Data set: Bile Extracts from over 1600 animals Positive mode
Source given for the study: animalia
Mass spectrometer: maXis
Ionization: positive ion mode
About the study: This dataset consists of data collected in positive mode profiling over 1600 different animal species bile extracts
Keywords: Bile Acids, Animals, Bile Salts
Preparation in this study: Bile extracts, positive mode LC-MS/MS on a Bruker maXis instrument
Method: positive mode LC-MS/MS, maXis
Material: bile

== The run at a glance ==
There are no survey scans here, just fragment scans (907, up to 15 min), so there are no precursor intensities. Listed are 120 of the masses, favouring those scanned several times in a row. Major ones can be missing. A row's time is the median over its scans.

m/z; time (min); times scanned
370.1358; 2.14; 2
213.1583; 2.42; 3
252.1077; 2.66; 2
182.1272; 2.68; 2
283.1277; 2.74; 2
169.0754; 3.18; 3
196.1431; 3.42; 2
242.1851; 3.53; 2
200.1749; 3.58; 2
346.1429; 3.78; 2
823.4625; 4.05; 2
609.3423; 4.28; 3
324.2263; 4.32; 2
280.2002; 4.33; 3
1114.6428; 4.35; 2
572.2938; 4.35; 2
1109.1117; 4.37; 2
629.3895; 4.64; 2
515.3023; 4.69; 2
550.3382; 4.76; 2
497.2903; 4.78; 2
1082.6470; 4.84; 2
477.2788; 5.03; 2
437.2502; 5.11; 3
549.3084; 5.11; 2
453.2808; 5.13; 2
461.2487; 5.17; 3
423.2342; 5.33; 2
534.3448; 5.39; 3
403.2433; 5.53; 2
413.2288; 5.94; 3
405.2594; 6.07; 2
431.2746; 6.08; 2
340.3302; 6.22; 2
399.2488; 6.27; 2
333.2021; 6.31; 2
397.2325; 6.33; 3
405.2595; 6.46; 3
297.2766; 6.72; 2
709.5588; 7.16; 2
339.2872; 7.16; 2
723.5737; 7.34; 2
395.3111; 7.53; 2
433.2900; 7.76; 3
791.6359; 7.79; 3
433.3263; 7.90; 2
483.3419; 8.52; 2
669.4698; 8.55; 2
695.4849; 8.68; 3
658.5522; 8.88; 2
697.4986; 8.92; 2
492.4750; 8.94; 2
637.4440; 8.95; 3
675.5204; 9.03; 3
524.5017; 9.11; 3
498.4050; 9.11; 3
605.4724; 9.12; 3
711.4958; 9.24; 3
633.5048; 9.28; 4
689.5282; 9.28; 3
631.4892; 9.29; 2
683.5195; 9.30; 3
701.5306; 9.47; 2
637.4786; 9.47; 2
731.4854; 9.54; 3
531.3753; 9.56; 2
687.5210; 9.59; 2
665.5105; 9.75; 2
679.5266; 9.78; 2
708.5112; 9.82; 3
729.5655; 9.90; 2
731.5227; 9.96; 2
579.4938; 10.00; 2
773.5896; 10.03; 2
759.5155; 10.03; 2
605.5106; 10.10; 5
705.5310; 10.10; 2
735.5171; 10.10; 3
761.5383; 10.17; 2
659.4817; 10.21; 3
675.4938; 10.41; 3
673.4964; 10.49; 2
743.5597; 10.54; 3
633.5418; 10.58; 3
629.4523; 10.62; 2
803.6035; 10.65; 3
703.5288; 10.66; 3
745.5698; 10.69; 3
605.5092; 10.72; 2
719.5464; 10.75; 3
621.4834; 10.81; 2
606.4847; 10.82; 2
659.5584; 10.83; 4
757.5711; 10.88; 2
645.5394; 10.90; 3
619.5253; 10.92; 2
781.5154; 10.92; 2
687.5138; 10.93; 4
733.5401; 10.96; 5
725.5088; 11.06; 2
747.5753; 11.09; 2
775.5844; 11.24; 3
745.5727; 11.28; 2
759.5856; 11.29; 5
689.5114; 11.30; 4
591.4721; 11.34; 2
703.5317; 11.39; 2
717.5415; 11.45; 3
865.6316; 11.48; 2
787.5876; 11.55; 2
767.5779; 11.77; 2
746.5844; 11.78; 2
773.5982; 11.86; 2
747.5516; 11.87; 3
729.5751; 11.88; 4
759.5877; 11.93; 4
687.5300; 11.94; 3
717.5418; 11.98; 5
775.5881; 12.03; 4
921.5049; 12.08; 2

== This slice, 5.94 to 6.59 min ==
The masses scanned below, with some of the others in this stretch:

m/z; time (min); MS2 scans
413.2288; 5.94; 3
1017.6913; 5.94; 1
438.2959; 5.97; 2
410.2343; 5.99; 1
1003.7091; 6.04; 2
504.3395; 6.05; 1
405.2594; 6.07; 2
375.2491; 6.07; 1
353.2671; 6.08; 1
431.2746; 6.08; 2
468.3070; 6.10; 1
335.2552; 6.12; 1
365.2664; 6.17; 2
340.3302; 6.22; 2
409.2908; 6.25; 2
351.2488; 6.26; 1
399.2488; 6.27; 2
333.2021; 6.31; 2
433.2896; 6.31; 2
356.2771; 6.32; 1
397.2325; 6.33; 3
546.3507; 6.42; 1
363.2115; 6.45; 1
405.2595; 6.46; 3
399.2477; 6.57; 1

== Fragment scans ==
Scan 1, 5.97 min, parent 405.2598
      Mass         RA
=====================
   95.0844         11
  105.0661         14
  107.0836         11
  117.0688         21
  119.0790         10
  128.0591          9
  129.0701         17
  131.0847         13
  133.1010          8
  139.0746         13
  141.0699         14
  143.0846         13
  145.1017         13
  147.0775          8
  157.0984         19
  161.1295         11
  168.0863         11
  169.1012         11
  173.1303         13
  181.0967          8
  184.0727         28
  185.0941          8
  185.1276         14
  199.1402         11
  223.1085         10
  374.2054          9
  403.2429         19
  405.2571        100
Low-mass fragments fit 169.1012 C13H13+, 145.1017 C11H13+, 141.0699 C11H9+, 133.1010 C10H13+, 129.0701 C10H9+. No formula scored well. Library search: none.

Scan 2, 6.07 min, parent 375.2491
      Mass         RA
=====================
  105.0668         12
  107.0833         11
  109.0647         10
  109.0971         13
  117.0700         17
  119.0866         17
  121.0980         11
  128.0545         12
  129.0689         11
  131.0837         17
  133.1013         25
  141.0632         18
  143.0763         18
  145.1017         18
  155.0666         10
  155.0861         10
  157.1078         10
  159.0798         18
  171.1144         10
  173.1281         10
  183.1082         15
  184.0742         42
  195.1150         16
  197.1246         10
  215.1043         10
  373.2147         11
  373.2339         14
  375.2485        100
Low-mass fragments fit 155.0861 C12H11+, 145.1017 C11H13+, 133.1013 C10H13+, 117.0700 C9H9+. No formula scored well. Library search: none.

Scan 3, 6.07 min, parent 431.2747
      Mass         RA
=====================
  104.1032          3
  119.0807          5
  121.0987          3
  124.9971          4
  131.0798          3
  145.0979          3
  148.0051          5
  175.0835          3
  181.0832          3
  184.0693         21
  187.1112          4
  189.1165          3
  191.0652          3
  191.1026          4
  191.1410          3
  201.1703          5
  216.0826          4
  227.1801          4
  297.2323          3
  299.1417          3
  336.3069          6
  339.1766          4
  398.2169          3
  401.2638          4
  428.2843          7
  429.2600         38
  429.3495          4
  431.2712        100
Losses from the precursor: CH2O to 401.2638. Low-mass fragments fit 131.0798 C5H11N2O2+. No formula scored well. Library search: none.

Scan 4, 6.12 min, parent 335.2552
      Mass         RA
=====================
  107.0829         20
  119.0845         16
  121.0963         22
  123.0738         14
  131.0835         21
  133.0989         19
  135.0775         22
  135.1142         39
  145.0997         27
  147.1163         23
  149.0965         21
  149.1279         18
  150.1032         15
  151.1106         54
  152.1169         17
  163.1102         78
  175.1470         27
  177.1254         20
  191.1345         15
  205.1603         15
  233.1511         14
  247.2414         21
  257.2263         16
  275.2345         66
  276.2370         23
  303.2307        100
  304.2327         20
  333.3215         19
Tentative composition C21H35O3+.
Annotated peaks: 119.0845 C9H11+; 145.0997 C11H13+; 147.1163 C11H15+; 149.0965 C10H13O+; 151.1106 C10H15O+; 163.1102 C11H15O+; 175.1470 C13H19+; 177.1254 C12H17O+; 205.1603 C14H21O+; 233.1511 C15H21O2+; 247.2414 C18H31+ loss of C3H4O3; 257.2263 C19H29+ loss of C2H6O3; 275.2345 C19H31O+ loss of C2H4O2; 303.2307 C20H31O2+ loss of CH4O

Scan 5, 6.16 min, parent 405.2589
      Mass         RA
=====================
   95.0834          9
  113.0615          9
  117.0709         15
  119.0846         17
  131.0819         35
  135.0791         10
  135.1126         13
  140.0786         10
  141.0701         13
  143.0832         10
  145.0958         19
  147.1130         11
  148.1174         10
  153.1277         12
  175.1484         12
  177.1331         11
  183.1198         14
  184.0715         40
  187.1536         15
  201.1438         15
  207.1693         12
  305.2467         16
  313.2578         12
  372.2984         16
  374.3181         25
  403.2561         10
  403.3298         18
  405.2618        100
Low-mass fragments fit 145.0958 C6H13N2O2+, 141.0701 C11H9+. No formula scored well. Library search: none.

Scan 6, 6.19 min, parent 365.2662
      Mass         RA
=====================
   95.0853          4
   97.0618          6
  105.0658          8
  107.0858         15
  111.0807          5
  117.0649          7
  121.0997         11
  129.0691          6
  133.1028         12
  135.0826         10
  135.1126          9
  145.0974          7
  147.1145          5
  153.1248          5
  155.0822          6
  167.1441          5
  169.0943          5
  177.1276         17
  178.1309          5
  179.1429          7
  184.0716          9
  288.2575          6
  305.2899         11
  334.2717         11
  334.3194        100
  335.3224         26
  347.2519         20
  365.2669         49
Low-mass fragments fit 117.0649 C4H9N2O2+, 107.0858 C8H11+. No formula scored well. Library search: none.

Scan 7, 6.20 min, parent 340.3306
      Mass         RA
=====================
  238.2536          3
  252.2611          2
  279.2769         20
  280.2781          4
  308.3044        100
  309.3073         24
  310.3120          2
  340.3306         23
Tentative composition C20H42N3O+.
Annotated peaks: 279.2769 C18H35N2+ loss of C2H7NO; 308.3044 C19H38N3+ loss of CH4O; 340.3306 C20H42N3O+ (precursor)

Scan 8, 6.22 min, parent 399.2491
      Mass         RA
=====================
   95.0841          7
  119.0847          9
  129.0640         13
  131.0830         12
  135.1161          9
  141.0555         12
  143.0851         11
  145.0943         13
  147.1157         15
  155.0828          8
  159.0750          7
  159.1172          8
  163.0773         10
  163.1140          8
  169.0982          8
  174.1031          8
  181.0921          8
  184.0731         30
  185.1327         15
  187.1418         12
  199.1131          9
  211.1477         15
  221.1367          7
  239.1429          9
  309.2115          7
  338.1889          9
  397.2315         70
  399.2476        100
Low-mass fragments fit 159.1172 C12H15+. No formula scored well. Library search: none.

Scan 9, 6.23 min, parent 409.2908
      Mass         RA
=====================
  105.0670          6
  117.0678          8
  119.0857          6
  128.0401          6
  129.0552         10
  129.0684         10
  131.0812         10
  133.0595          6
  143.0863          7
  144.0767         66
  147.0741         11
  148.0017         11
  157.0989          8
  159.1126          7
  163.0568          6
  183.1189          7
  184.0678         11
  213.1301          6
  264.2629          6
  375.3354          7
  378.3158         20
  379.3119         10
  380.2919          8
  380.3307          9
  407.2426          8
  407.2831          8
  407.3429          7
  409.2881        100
Low-mass fragments fit 143.0863 C11H11+, 119.0857 C9H11+. No formula scored well. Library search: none.

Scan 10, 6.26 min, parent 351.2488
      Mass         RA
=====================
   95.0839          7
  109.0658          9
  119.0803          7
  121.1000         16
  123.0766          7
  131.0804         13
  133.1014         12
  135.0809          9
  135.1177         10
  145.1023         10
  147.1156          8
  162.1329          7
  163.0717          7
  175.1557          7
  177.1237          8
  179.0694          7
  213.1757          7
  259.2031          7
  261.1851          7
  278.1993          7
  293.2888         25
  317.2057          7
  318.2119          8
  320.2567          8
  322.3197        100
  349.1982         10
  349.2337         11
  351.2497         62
Low-mass fragments fit 135.1177 C10H15+, 133.1014 C10H13+, 131.0804 C5H11N2O2+, 119.0803 C4H11N2O2+, 109.0658 C7H9O+. No formula scored well. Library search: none.

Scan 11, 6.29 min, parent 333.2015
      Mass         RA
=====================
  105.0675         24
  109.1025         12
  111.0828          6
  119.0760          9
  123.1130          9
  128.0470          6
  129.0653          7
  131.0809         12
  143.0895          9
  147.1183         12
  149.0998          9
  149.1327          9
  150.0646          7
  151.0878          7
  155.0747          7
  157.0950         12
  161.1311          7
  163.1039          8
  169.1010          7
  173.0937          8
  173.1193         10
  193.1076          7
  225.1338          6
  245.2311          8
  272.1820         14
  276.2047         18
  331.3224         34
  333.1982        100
Low-mass fragments fit 149.1327 C11H17+, 109.1025 C8H13+. No formula scored well. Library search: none.

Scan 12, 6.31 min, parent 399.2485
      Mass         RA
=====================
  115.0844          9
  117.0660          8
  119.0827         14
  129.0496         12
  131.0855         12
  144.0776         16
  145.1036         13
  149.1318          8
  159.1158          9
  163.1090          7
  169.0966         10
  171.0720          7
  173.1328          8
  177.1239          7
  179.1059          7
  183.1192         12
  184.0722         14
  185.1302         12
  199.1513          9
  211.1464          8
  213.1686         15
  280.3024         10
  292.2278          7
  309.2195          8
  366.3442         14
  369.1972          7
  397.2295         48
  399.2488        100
Tentative composition C23H36NaO4+. This scan alone may not settle the call.

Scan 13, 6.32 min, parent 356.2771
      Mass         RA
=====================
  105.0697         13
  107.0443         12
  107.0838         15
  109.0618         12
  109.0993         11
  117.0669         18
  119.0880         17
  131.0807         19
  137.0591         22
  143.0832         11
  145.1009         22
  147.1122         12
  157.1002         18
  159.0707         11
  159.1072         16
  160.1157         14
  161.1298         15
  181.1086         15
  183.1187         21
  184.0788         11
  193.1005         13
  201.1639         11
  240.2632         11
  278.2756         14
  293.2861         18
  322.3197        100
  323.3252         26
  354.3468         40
Tentative composition C20H38NO4+. This scan alone may not settle the call. Some main peaks are unassigned, so the spectrum may be mixed.

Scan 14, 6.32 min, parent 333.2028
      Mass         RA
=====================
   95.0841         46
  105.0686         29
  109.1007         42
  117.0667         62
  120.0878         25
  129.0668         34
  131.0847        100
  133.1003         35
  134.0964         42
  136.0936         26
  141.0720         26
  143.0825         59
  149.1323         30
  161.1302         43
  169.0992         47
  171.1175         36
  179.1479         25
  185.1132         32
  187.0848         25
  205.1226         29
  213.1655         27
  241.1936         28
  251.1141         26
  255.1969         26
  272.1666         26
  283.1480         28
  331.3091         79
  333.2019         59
Low-mass fragments fit 149.1323 C11H17+, 134.0964 C9H12N+. No formula scored well. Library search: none.

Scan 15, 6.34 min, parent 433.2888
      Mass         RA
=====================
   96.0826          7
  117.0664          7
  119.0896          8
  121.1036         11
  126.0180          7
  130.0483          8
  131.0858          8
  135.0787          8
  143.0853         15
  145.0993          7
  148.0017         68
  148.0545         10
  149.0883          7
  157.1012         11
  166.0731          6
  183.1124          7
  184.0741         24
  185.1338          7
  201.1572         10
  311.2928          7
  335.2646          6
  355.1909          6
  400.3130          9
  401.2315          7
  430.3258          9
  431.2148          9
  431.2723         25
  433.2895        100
Low-mass fragments fit 157.1012 C12H13+, 143.0853 C11H11+, 131.0858 C10H11+. No formula scored well. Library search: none.

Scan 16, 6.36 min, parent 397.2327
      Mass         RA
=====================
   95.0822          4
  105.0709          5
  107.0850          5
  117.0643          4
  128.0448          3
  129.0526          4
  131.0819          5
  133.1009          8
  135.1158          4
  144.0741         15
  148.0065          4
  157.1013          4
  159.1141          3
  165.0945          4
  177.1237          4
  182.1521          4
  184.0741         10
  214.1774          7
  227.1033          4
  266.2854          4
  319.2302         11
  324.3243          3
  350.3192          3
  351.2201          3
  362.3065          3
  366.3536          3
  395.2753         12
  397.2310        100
Low-mass fragments fit 157.1013 C12H13+, 117.0643 C4H9N2O2+. No formula scored well. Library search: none.

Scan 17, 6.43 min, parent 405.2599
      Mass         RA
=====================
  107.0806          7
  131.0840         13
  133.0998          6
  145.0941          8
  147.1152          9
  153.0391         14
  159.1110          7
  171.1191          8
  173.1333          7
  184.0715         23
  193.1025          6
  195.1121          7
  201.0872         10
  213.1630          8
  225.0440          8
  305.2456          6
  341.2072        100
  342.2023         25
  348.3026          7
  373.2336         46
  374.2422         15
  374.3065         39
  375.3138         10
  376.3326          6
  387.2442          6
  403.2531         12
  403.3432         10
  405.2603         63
Losses from the precursor: CH4O to 373.2336. Low-mass fragments fit 107.0806 C3H11N2O2+. No formula scored well. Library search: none.

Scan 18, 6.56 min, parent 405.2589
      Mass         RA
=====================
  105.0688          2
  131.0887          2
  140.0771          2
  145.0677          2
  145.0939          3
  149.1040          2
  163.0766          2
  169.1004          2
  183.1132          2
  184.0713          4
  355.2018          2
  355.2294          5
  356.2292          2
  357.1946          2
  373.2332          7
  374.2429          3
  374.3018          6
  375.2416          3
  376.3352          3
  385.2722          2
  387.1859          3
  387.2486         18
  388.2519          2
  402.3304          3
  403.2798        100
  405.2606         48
Tentative composition C22H38NaO5+.

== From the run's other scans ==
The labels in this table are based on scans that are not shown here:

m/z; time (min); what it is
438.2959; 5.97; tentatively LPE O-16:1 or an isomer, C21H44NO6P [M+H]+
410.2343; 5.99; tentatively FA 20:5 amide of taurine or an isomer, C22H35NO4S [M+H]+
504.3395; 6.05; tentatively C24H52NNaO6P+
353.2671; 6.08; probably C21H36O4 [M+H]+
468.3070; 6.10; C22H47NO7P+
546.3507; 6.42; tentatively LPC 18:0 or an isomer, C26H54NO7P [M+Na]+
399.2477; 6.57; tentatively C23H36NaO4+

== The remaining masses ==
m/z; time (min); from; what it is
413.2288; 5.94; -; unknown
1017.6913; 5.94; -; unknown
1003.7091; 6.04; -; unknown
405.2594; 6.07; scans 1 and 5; unknown
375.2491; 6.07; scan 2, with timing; probably [M+Na]+ of the molecule that gives 353.2671 (C21H36O4)
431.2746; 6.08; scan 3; unknown
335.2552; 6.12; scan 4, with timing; probably [M+H-H2O]+ of the molecule that gives 353.2671 (C21H36O4)
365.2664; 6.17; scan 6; unknown
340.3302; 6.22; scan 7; tentatively C20H42N3O+
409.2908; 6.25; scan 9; unknown
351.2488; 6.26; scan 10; unknown
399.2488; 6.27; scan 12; tentatively C23H36NaO4+
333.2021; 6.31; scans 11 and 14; unknown
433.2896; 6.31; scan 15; unknown
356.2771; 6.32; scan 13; tentatively C20H38NO4+ (the spectrum may be mixed)
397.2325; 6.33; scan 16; unknown
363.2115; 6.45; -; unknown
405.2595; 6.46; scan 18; tentatively C22H38NaO5+

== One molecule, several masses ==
- At 6.08 min, 3 masses probably come from one molecule, C21H36O4: 353.2671 [M+H]+, 375.2491 [M+Na]+ and 335.2552 [M+H-H2O]+.